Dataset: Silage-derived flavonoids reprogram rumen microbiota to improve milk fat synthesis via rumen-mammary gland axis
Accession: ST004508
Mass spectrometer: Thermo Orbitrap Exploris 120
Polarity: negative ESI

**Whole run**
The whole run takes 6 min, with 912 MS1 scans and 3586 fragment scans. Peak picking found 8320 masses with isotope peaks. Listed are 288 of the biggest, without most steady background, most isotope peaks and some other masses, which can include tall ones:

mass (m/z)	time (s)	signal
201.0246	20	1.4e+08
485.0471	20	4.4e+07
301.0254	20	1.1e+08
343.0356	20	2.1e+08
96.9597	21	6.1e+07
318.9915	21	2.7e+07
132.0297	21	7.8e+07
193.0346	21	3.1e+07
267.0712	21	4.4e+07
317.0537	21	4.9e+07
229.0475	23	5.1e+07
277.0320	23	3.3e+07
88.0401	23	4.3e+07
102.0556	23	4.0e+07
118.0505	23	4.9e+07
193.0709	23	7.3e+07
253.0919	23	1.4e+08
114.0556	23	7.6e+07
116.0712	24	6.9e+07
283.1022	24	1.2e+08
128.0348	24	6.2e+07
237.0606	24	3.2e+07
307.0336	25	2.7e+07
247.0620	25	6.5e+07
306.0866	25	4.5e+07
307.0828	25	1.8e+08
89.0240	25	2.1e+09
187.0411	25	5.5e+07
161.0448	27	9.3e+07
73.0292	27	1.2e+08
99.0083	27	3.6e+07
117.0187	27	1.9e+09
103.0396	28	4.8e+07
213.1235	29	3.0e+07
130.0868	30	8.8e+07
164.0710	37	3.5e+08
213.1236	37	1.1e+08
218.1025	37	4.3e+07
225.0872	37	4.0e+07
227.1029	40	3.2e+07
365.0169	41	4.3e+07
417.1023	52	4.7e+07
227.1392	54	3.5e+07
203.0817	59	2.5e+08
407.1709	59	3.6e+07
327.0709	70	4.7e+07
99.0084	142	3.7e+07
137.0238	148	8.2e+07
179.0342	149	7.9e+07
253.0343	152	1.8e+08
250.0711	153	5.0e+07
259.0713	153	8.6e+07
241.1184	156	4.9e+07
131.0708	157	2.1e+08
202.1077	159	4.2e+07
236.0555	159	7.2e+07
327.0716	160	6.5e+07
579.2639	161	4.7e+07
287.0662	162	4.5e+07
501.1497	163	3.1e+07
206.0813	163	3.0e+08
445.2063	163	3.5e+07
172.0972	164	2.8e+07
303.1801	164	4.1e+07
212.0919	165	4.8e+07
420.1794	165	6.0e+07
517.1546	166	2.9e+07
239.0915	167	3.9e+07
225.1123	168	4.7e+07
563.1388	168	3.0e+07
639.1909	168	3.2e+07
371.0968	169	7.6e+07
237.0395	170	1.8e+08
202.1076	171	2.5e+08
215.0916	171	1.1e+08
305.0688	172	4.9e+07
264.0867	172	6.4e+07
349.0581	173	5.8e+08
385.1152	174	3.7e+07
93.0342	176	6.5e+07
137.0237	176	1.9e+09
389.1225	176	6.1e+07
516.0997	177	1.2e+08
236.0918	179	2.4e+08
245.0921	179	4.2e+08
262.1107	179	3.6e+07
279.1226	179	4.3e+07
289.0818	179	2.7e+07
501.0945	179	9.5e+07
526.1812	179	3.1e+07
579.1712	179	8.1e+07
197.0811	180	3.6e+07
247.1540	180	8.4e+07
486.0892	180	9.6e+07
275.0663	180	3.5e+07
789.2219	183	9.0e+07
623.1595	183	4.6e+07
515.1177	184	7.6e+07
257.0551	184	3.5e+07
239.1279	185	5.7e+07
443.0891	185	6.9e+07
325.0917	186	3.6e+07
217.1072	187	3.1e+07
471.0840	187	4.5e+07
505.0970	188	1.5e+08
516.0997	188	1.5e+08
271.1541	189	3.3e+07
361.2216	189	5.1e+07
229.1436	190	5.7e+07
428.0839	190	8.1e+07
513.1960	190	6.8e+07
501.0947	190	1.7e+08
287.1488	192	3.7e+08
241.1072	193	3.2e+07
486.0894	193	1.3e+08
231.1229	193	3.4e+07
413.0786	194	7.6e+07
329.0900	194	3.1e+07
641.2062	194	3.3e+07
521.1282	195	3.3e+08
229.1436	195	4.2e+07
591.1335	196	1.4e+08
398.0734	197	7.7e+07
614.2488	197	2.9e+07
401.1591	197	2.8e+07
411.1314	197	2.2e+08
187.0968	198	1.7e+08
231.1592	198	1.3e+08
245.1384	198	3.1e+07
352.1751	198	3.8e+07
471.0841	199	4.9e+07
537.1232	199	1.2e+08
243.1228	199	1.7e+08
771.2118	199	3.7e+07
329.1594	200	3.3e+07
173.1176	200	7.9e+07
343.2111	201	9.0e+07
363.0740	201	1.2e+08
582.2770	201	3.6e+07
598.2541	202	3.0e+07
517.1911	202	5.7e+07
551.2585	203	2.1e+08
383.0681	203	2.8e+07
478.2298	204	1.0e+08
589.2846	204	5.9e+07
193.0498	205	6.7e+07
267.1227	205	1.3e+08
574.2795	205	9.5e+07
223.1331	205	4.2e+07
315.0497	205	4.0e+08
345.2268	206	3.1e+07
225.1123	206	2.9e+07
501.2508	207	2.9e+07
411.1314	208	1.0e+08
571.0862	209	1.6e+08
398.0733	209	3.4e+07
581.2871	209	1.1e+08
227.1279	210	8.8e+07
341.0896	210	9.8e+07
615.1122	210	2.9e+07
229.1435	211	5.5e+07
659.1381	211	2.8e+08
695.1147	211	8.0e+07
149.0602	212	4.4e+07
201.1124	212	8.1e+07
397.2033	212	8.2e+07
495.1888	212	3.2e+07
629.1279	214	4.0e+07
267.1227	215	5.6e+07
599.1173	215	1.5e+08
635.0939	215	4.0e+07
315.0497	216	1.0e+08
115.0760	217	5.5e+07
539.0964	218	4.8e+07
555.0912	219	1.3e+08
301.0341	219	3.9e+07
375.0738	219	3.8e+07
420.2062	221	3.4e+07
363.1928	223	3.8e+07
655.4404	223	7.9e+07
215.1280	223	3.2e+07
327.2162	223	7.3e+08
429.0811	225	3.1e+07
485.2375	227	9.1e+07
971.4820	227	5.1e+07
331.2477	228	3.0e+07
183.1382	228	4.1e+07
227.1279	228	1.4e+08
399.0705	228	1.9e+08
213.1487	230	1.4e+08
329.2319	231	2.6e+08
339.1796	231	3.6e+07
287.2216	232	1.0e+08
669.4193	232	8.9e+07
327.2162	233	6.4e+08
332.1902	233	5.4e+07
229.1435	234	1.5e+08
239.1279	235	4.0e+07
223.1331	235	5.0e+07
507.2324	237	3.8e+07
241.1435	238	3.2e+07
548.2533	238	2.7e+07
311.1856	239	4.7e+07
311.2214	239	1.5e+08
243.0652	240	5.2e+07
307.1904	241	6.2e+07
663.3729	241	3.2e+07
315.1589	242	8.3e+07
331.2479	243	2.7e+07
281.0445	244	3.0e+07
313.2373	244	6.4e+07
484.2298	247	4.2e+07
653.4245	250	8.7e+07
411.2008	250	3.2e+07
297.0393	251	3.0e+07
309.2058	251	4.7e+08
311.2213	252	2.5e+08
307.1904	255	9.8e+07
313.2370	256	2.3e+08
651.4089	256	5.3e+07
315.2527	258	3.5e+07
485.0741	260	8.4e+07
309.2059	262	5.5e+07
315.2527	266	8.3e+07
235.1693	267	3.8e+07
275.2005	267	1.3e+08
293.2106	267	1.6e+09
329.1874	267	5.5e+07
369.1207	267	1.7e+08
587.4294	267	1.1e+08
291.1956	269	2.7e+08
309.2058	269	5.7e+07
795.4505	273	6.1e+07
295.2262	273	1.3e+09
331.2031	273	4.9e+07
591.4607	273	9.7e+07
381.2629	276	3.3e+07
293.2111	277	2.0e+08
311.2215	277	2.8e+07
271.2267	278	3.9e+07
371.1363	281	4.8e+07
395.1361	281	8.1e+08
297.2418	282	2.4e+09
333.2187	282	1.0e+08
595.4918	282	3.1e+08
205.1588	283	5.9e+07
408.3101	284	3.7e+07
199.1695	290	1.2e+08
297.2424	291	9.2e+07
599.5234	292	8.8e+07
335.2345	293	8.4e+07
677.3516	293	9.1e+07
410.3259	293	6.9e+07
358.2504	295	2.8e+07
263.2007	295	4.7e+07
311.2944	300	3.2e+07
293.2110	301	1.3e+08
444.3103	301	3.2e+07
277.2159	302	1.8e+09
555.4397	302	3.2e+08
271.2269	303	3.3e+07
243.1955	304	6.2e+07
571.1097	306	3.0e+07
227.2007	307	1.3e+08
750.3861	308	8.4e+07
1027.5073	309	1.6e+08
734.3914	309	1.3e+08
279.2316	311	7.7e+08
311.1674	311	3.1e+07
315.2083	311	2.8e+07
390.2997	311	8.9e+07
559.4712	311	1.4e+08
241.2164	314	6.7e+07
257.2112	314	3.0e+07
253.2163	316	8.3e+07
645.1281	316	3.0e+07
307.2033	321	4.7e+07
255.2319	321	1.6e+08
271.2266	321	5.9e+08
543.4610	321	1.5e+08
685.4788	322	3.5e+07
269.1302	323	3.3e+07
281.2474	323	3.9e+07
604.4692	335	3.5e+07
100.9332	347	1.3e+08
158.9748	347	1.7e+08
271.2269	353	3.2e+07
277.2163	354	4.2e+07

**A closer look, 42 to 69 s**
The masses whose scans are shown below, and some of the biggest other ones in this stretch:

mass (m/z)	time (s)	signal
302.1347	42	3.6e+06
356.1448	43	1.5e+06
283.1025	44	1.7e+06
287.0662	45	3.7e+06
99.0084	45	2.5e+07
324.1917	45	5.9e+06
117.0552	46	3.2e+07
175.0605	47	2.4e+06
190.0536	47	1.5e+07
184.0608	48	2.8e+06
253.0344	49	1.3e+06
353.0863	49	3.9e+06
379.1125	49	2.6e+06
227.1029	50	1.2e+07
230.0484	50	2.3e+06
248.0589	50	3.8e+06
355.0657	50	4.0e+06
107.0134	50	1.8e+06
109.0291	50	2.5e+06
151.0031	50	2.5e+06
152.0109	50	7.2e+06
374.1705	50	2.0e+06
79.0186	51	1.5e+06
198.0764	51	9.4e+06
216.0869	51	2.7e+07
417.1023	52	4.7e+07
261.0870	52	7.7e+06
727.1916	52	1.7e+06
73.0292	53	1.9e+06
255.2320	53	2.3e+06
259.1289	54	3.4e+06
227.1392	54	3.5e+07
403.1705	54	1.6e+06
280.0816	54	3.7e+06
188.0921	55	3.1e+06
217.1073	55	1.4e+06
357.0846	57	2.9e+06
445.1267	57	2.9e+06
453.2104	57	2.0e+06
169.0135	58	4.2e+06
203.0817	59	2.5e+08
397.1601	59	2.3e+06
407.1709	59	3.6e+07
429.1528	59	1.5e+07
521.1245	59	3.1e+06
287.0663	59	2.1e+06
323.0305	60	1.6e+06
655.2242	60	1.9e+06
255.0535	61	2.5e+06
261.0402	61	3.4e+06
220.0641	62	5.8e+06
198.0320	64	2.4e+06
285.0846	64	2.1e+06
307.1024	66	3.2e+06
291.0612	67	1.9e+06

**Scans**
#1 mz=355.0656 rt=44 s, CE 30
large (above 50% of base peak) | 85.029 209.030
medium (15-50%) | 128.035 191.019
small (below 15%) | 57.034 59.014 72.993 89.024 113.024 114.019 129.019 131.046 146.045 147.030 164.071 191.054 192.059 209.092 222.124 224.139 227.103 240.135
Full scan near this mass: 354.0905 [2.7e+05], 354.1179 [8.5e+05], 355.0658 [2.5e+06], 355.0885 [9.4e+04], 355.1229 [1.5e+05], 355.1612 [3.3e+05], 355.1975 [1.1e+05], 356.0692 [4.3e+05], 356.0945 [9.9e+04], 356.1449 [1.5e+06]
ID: [M-H]- of C15H16O10; best candidate, uncertain: Coumaroyl + C6H9O8, O=C(C=Cc1ccc(O)cc1)OC(C(=O)O)C(O)C(O)C(O)C(=O)O. Confidence 0.68.
Candidates for C15H16O10 [M-H]-, with the chance of each:
  Coumaroyl + C6H9O8, O=C(C=Cc1ccc(O)cc1)OC(C(=O)O)C(O)C(O)C(O)C(=O)O (68%)
  other (32%)
Peak assignments:
  209.030 C6H9O8-
  191.019 C6H7O7-
  147.030 C5H7O5-
  129.019 C5H5O4-
  113.024 C5H5O3-
  85.029 C4H5O2-
  72.993 C2HO3-
  59.014 C2H3O2-
  57.034 C3H5O-

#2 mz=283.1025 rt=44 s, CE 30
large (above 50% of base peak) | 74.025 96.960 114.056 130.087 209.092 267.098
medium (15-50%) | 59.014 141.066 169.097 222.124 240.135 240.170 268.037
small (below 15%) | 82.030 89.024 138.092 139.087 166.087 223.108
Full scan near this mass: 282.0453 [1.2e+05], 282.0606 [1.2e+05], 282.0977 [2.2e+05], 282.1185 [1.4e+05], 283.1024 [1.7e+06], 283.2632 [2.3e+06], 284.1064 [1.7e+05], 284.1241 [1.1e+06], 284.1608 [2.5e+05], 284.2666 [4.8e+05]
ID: By mass alone: 169.097 C8H13N2O2-, 141.066 C6H9N2O2-, 130.087 C6H12NO2-, 114.056 C5H8NO2-, 89.024 C3H5O3-, 82.030 C4H4NO-, 74.025 C2H4NO2-, 59.014 C2H3O2-. Commonly read as 74.025 (glycinate), though other structures fit. The spectrum may be mixed.

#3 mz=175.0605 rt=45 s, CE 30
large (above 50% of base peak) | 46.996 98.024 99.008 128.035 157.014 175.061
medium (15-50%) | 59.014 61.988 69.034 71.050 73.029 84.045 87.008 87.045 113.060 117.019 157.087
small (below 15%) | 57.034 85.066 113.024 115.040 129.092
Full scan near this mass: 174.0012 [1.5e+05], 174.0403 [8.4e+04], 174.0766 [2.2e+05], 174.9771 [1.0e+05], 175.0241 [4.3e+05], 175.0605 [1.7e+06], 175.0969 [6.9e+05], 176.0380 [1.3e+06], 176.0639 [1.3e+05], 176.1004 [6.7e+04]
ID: Ion formula C7H11O5-; adduct and structure open.

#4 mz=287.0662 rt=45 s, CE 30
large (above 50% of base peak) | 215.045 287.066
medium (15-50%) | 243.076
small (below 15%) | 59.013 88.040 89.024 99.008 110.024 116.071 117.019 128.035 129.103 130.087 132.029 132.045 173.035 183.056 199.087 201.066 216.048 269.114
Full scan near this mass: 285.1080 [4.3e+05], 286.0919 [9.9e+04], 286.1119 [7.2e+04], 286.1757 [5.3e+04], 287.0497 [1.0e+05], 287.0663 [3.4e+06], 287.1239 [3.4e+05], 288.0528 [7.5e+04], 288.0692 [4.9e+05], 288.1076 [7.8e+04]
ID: C14H11N2O5-; most likely C14H12N2O5 as [M-H]-. No structure assigned. Confidence 0.87.
Peak assignments:
  287.066 C14H11N2O5- precursor
  243.076 C13H11N2O3- (CO2 lost)
  215.045 C11H7N2O3- (C3H4O2 lost)
  201.066 C11H9N2O2- (C3H2O3 lost)
  199.087 C12H11N2O- (C2O4 lost)
  183.056 C11H7N2O-
  173.035 C9H5N2O2-
  132.045 C8H6NO-
  132.029 C4H6NO4-
  128.035 C5H6NO3-
  117.019 C4H5O4-
  110.024 C5H4NO2-
  99.008 C4H3O3-
  89.024 C3H5O3-

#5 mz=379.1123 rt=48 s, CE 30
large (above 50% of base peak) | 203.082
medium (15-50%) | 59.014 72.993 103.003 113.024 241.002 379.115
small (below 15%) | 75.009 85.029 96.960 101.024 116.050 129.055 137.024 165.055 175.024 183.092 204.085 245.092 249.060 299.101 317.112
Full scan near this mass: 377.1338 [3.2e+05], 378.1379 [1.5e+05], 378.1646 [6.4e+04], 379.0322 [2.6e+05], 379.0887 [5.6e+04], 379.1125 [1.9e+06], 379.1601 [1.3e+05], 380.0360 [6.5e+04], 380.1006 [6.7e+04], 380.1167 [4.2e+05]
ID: Neutral losses: C6H8O6 to 203.082. By mass alone: 129.055 C6H9O3-, 116.050 C8H6N-, 113.024 C5H5O3-, 103.003 C3H3O4-, 101.024 C4H5O3-, 85.029 C4H5O2-, 75.009 C2H3O3-, 72.993 C2HO3-, 59.014 C2H3O2-. Commonly read as 113.024 (hexuronic acid or hexose fragment), though other structures fit. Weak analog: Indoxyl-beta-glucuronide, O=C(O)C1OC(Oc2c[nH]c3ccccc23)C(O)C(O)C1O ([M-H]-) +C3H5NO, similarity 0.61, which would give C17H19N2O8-.

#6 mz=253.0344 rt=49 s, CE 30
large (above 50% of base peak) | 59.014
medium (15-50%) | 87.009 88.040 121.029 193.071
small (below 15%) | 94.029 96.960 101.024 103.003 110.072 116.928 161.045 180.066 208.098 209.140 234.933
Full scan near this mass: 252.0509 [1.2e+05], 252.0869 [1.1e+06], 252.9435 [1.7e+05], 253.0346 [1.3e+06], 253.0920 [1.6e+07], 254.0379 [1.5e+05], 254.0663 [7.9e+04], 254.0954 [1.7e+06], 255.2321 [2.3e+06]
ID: Tentative formulas, best first: C11H9O7- 0.94. Top candidate: [M-H]- of C11H10O7. Under C11H9O7-: assigned product ions: 121.029 C7H5O2-, 103.003 C3H3O4-, 87.009 C3H3O3-, 59.014 C2H3O2-. The spectrum may be mixed.

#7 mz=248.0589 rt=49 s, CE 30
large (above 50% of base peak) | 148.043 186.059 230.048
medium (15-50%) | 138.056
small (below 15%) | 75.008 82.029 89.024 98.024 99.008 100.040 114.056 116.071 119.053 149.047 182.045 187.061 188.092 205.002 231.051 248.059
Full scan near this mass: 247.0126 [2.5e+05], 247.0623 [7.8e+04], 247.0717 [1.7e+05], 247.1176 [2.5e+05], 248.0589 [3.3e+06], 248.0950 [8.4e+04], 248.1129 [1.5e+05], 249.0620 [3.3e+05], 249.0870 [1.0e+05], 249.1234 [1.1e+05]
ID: Likely N-succinyl methionine, CSCCC(NC(=O)CCC(=O)O)C(=O)O (C9H15NO5S, [M-H]-). Confidence 0.72. Likely class: Carboxylic acids and derivatives.
Candidates for C9H15NO5S [M-H]-, with the chance of each:
  N-succinyl methionine, CSCCC(NC(=O)CCC(=O)O)C(=O)O (72%)
  other (28%)
Peak assignments:
  248.059 C9H14NO5S- precursor
  230.048 C9H12NO4S- (H2O lost)
  188.092 C8H14NO4- (COS lost)
  186.059 C8H12NO2S- (CH2O3 lost)
  182.045 C8H8NO4-
  148.043 C5H10NO2S- (*NC(CCSC)C(=O)O)
  138.056 C7H8NO2-
  119.053 C5H11OS-
  114.056 C5H8NO2-
  98.024 C4H4NO2-
  89.024 C3H5O3-
  75.008 C2H3O3-

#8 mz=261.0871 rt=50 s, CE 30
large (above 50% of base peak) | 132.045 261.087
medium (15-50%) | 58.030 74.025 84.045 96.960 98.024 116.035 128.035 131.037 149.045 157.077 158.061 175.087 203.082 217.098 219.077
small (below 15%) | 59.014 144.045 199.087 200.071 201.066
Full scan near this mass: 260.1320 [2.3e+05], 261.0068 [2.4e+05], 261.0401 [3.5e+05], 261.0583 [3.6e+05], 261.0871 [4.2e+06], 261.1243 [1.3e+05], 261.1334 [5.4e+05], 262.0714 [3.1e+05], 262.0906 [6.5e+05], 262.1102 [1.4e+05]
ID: Ion formula C13H13N2O4-; adduct and structure open. Confidence 1.00.
Peak assignments:
  261.087 C13H13N2O4- precursor
  219.077 C11H11N2O3- (C2H2O lost)
  217.098 C12H13N2O2- (CO2 lost)
  203.082 C11H11N2O2- (C2H2O2 lost)
  201.066 C11H9N2O2- (C2H4O2 lost)
  200.071 C12H10NO2- (CH3NO2 lost)
  199.087 C12H11N2O- (CH2O3 lost)
  175.087 C10H11N2O- (C3H2O3 lost)
  158.061 C10H8NO-
  157.077 C10H9N2-
  144.045 C9H6NO-
  132.045 C8H6NO-
  131.037 C8H5NO-•
  128.035 C5H6NO3-
  116.035 C4H6NO3-
  98.024 C4H4NO2-
  84.045 C4H6NO-
  74.025 C2H4NO2-
  59.014 C2H3O2-
  58.030 C2H4NO-

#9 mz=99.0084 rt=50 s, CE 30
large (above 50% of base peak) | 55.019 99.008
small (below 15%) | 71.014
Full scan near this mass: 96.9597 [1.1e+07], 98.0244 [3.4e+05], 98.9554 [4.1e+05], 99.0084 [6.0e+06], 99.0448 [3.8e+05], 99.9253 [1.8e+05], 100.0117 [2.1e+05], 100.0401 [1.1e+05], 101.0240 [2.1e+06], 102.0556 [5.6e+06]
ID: Ion formula C4H3O3-; adduct and structure open. May be an in-source fragment. Confidence 1.00.
Peak assignments:
  99.008 C4H3O3- precursor
  71.014 C3H3O2- (CO lost)
  55.019 C3H3O- (CO2 lost)

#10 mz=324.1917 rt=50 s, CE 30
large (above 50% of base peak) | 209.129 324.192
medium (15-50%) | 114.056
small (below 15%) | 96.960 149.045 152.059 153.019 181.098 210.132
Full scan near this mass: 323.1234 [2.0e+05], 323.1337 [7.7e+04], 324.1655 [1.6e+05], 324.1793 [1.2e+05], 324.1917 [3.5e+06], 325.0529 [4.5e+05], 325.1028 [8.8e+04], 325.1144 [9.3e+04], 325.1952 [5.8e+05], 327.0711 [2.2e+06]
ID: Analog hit: Val-pro-pro | CC(C)C(N)C(=O)N1CCCC1C(=O)N1CCCC1C(=O)O | [M-H]- | delta +14.0157 | +CH2. Formula C16H27N3O4, [M-H]-. The link is tentative.
Peak assignments:
  324.192 C16H26N3O4- precursor
  209.129 C11H17N2O2-
  181.098 C9H13N2O2-
  114.056 C5H8NO2-

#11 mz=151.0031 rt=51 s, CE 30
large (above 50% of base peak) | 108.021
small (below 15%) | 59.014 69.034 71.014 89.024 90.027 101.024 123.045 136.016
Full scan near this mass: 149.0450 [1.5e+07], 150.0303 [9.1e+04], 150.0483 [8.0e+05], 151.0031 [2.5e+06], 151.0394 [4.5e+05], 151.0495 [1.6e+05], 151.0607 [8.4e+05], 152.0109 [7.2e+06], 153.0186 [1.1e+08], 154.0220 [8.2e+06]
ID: Ion formula probably C7H3O4-. Much of the strong signal is not assigned to this ion.

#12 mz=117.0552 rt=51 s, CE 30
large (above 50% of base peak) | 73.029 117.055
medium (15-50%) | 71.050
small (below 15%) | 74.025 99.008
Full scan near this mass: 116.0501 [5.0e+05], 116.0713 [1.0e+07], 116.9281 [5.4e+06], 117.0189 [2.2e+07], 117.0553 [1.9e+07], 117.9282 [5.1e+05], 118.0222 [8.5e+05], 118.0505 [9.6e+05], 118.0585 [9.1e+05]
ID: Ion formula C5H9O3-; adduct and structure open. Confidence 1.00.
Peak assignments:
  117.055 C5H9O3- precursor
  73.029 C3H5O2- (C2H4O lost)
  71.050 C4H7O- (CH2O2 lost)

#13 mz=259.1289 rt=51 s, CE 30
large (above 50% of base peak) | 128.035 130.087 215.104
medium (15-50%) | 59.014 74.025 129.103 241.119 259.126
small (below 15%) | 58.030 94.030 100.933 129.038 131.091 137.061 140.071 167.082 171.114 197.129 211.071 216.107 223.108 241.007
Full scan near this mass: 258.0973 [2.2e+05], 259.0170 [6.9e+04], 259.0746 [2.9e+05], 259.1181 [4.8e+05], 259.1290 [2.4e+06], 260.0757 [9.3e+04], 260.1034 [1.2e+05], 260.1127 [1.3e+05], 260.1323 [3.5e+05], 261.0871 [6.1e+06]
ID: Ion formula C11H19N2O5-; adduct and structure open. Confidence 1.00.
Peak assignments:
  241.119 C11H17N2O4- (H2O lost)
  223.108 C11H15N2O3- (2 H2O lost)
  197.129 C10H17N2O2- (CH2O3 lost)
  171.114 C8H15N2O2- (C3H4O3 lost)
  167.082 C8H11N2O2- (C3H8O3 lost)
  140.071 C7H10NO2-
  137.061 C8H9O2-
  130.087 C6H12NO2-
  129.103 C6H13N2O-
  128.035 C5H6NO3-
  74.025 C2H4NO2-
  59.014 C2H3O2-
  58.030 C2H4NO-

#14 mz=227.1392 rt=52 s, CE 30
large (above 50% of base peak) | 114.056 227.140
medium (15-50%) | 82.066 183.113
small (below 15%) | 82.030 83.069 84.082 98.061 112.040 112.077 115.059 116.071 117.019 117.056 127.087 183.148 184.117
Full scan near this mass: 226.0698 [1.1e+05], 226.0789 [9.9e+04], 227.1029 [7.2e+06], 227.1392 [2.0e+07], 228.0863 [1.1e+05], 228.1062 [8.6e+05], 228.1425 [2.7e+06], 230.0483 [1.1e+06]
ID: C11H19N2O3-; most likely C11H20N2O3 as [M-H]-. No structure assigned. Confidence 0.97. Likely class: Carboxylic acids and derivatives.
Candidates for C11H20N2O3 [M-H]-, with the chance of each:
  Leucylproline, CC(C)CC(N)C(=O)N1CCCC1C(=O)O (24%)
  H-Ile-Pro-OH, CCC(C)C(N)C(=O)N1CCCC1C(=O)O (7%)
  other (69%)
Peak assignments:
  227.140 C11H19N2O3- precursor
  183.113 C9H15N2O2- (C2H4O lost)
  127.087 C6H11N2O-
  116.071 C5H10NO2-
  114.056 C5H8NO2-
  112.077 C6H10NO-
  84.082 C5H10N-
  82.066 C5H8N-
  82.030 C4H4NO-

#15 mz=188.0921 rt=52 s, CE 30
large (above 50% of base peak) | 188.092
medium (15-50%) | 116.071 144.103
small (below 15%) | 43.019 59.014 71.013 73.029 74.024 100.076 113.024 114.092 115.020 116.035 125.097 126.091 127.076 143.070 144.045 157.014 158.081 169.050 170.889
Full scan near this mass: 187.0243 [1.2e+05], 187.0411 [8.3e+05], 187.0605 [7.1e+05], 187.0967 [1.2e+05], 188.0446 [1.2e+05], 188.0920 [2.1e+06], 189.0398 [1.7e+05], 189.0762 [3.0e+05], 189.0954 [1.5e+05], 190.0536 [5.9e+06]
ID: Ion formula C8H14NO4-; adduct and structure open. Confidence 1.00. Likely class: Carboxylic acids and derivatives.
Peak assignments:
  188.092 C8H14NO4- precursor
  158.081 C7H12NO3- (CH2O lost)
  144.103 C7H14NO2- (CO2 lost)
  143.070 C7H11O3- (CH3NO lost)
  127.076 C7H11O2- (CH3NO2 lost)
  126.091 C7H12NO- (CH2O3 lost)
  116.071 C5H10NO2- (C3H4O2 lost)
  116.035 C4H6NO3- (C4H8O lost)
  114.092 C6H12NO- (C2H2O3 lost)
  113.024 C5H5O3- (C3H9NO lost)
  100.076 C5H10NO- (C3H4O3 lost)
  74.024 C2H4NO2-
  73.029 C3H5O2-
  71.013 C3H3O2-
  59.014 C2H3O2-
  43.019 C2H3O-

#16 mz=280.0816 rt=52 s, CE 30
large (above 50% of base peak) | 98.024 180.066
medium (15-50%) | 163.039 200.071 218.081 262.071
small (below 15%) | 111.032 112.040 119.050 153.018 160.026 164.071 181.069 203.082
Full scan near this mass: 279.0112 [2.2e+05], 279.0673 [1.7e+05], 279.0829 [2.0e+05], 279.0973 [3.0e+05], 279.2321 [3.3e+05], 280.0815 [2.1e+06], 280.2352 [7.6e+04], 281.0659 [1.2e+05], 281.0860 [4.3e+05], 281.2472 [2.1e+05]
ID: [M-H]- of C13H15NO6; best candidate, uncertain: O=C(O)CCC(=O)NC(Cc1ccc(O)cc1)C(=O)O. Confidence 0.51. Likely class: Carboxylic acids and derivatives.
Candidates for C13H15NO6 [M-H]-, with the chance of each:
  O=C(O)CCC(=O)NC(Cc1ccc(O)cc1)C(=O)O (51%)
  other (49%)
Peak assignments:
  262.071 C13H12NO5- (H2O lost)
  218.081 C12H12NO3- (CH2O3 lost)
  200.071 C12H10NO2- (CH4O4 lost)
  180.066 C9H10NO3-
  164.071 C9H10NO2-
  163.039 C9H7O3-
  153.018 C7H5O4-
  119.050 C8H7O-
  112.040 C5H6NO2-
  98.024 C4H4NO2-

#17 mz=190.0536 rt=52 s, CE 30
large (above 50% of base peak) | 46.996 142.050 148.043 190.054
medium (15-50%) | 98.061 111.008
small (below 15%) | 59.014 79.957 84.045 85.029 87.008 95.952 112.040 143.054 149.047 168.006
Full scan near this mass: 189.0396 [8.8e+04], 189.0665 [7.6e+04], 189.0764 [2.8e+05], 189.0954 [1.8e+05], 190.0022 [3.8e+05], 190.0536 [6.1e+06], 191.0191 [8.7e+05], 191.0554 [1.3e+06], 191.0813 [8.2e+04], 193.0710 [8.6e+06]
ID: N-acetyl-dl-methionine, C7H13NO3S, [M-H]-, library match (level 2). SMILES CSCCC(NC(C)=O)C(=O)O.
Peak assignments:
  190.054 C7H12NO3S- precursor
  148.043 C5H10NO2S- (C2H2O lost)
  142.050 C6H8NO3- (CH4S lost)
  112.040 C5H6NO2- (C2H6OS lost)
  98.061 C5H8NO- (C2H4O2S lost)
  84.045 C4H6NO-
  46.996 CH3S-

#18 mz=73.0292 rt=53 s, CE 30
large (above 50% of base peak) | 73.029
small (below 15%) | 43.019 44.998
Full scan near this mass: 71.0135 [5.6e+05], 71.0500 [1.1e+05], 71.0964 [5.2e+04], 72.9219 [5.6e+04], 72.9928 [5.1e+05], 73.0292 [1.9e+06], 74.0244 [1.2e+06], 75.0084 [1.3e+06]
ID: Ion formula C3H5O2-; adduct and structure open. This scan alone may not settle the call. Confidence 0.98.
Candidates for C3H6O2 [M-H]-, with the chance of each:
  propionate, CCC(=O)O (26%)
  other (74%)
Peak assignments:
  73.029 C3H5O2- precursor
  44.998 CHO2- (C2H4 lost)
  43.019 C2H3O- (CH2O lost)

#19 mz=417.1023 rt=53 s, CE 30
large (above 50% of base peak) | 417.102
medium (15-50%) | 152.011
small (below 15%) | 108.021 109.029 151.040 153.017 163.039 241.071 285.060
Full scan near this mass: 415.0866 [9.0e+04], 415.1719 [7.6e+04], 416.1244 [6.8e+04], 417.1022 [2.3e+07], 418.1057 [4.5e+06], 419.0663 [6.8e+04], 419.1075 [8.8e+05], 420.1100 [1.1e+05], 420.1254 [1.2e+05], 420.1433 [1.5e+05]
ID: [M-H]- of C17H22O12; a weak lead is O=C(O)c1cc(OC2OCC(O)C(O)C2OC2OCC(O)(CO)C2O)ccc1O or something close to it. Confidence 0.52. Likely class: Organooxygen compounds.
Candidates for C17H22O12 [M-H]-, with the chance of each:
  O=C(O)c1cc(OC2OCC(O)C(O)C2OC2OCC(O)(CO)C2O)ccc1O (30%)
  other (70%)
Peak assignments:
  417.102 C17H21O12- precursor
  241.071 C11H13O6-
  152.011 C7H4O4-•
  109.029 C6H5O2-
  108.021 C6H4O2-•

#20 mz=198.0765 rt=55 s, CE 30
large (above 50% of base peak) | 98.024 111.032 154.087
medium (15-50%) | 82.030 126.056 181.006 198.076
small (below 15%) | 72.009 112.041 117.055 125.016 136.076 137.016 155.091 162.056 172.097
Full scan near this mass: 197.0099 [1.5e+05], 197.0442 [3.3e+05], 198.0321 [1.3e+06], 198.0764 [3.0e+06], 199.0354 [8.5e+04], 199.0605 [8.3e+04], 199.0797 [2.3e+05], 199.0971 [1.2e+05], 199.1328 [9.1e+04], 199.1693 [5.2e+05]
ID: C9H12NO4-; most likely C9H13NO4 as [M-H]-. No structure assigned. Confidence 0.75.
Candidates for C9H13NO4 [M-H]-, with the chance of each:
  2-(2,5-dioxopyrrolidin-1-yl)-3-methylbutanoic acid, CC(C)C(C(=O)O)N1C(=O)CCC1=O (18%)
  other (82%)
Peak assignments:
  198.076 C9H12NO4- precursor
  162.056 C9H8NO2- (2 H2O lost)
  154.087 C8H12NO2- (CO2 lost)
  136.076 C8H10NO- (CH2O3 lost)
  126.056 C6H8NO2- (C3H4O2 lost)
  117.055 C5H9O3- (C4H3NO lost)
  112.041 C5H6NO2- (C4H6O2 lost)
  111.032 C5H5NO2-•
  98.024 C4H4NO2-
  82.030 C4H4NO-
  72.009 C2H2NO2-

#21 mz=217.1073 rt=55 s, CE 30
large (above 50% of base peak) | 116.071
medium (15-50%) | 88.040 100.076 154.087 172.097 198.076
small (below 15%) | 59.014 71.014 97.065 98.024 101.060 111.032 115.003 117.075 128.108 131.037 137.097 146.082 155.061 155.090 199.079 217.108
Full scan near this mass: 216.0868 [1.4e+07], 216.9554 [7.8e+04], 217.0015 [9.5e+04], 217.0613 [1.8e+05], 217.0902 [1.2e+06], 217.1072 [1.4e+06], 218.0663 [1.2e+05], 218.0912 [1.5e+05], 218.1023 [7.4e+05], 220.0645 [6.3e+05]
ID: Ion formula probably C10H17O5-. Much of the strong signal is not assigned to this ion. The spectrum may be mixed.

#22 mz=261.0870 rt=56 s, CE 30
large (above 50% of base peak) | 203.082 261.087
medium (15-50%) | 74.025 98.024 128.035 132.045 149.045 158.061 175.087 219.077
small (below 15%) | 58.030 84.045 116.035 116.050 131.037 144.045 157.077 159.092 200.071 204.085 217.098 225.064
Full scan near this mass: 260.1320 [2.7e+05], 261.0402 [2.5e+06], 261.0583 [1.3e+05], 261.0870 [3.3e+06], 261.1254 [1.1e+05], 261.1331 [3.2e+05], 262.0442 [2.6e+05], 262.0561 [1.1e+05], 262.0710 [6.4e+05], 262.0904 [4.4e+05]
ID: [M-H]- of C13H14N2O4; a weak lead is 2-acetamido-3-(5-hydroxy-1H-indol-3-yl)propanoic acid, CC(=O)NC(Cc1c[nH]c2ccc(O)cc12)C(=O)O or something close to it. Confidence 0.50.
Candidates for C13H14N2O4 [M-H]-, with the chance of each:
  2-acetamido-3-(5-hydroxy-1H-indol-3-yl)propanoic acid, CC(=O)NC(Cc1c[nH]c2ccc(O)cc12)C(=O)O (13%)
  2-acetamido-3-(2-oxo-1,3-dihydroindol-3-yl)propanoic acid, CC(=O)NC(CC1C(=O)Nc2ccccc21)C(=O)O (12%)
  CC(=O)NC(Cc1c[nH]c2cc(O)ccc12)C(=O)O (4%)
  other (71%)
Peak assignments:
  261.087 C13H13N2O4- precursor
  219.077 C11H11N2O3- (C2H2O lost)
  217.098 C12H13N2O2- (CO2 lost)
  203.082 C11H11N2O2- (C2H2O2 lost)
  200.071 C12H10NO2- (CH3NO2 lost)
  175.087 C10H11N2O- (C3H2O3 lost)
  159.092 C10H11N2-
  158.061 C10H8NO-
  157.077 C10H9N2-
  144.045 C9H6NO-
  132.045 C8H6NO-
  131.037 C8H5NO-•
  128.035 C5H6NO3-
  116.050 C8H6N-
  116.035 C4H6NO3-
  98.024 C4H4NO2-
  84.045 C4H6NO-
  74.025 C2H4NO2-
  58.030 C2H4NO-

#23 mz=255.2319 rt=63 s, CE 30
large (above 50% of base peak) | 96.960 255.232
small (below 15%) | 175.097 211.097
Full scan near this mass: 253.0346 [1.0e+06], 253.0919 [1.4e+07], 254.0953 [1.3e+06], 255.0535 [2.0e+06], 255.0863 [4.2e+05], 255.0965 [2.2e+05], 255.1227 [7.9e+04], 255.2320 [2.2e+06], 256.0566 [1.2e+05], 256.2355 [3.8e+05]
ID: Ion formula C16H31O2-; adduct and structure open. The spectrum may be mixed.

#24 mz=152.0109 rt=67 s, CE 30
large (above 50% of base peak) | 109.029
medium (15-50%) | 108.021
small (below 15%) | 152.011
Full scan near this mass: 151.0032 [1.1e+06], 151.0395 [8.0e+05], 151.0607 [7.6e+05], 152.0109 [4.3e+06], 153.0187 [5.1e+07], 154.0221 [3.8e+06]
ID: Neutral losses: CO2 to 108.021.

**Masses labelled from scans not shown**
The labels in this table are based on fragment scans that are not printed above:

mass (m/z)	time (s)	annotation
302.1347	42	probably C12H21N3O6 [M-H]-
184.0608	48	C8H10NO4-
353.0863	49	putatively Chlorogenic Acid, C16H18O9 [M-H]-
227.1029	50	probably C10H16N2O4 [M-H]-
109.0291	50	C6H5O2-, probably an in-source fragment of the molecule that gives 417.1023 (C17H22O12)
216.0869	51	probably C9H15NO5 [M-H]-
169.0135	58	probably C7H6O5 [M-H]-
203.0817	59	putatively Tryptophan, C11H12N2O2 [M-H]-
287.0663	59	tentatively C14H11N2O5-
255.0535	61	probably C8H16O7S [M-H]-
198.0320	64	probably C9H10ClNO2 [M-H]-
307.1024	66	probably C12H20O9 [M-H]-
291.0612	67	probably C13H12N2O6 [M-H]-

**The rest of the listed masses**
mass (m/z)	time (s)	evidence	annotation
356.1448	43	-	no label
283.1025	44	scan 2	no label
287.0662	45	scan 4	probably C14H12N2O5 [M-H]-
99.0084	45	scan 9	C4H3O3-
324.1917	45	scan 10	probably C16H27N3O4 [M-H]-
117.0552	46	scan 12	C5H9O3-
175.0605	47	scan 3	probably C7H11O5-
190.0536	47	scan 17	putatively N-acetyl-dl-methionine, C7H13NO3S [M-H]-
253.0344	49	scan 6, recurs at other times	no label (perhaps background, or a peak's tail)
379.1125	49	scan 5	no label
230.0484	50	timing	probably [M-H-H2O]- of the molecule that gives 248.0589 (likely N-succinyl methionine)
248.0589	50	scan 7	likely N-succinyl methionine, C9H15NO5S [M-H]-
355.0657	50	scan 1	tentatively Coumaroyl + C6H9O8, C15H16O10 [M-H]-
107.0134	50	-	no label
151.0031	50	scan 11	tentatively C7H3O4- (the spectrum may be mixed)
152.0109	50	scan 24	no label
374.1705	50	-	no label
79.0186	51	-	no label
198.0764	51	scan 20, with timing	probably [M-H-H2O]- of the molecule that gives 216.0869 (C9H15NO5)
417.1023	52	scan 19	tentatively O=C(O)c1cc(OC2OCC(O)C(O)C2OC2OCC(O)(CO)C2O)ccc1O or an isomer, C17H22O12 [M-H]-
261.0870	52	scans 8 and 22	tentatively 2-acetamido-3-(5-hydroxy-1H-indol-3-yl)propanoic acid or an isomer, C13H14N2O4 [M-H]-
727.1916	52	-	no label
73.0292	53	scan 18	probably C3H5O2-
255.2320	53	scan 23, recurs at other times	probably C16H31O2- (the spectrum may be mixed) (perhaps background, or a peak's tail)
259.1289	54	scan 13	C11H19N2O5-
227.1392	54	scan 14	probably C11H20N2O3 [M-H]-
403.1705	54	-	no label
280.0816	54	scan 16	tentatively O=C(O)CCC(=O)NC(Cc1ccc(O)cc1)C(=O)O, C13H15NO6 [M-H]-
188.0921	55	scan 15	C8H14NO4-
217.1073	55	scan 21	tentatively C10H17O5- (the spectrum may be mixed)
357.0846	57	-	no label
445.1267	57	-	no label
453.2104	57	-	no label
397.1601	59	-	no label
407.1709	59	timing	probably [2M-H]- of the molecule that gives 203.0817 (putatively Tryptophan)
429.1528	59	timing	probably [2M+Na-2H]- of the molecule that gives 203.0817 (putatively Tryptophan)
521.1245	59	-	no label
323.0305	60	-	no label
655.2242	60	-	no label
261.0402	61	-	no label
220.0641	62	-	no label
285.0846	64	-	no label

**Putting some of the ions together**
- At 50 s, 2 masses probably come from one molecule, likely N-succinyl methionine (C9H15NO5S): 248.0589 [M-H]- and 230.0484 [M-H-H2O]-.
- At 51 s, 2 masses probably come from one molecule, C9H15NO5: 216.0869 [M-H]- and 198.0764 [M-H-H2O]-.
- At 52 s, 2 masses probably come from one molecule, tentatively O=C(O)c1cc(OC2OCC(O)C(O)C2OC2OCC(O)(CO)C2O)ccc1O or an isomer (C17H22O12): 417.1023 [M-H]- and 109.0291 fragment.
- At 59 s, 3 masses probably come from one molecule, putatively Tryptophan (C11H12N2O2): 203.0817 [M-H]-, 407.1709 [2M-H]- and 429.1528 [2M+Na-2H]-.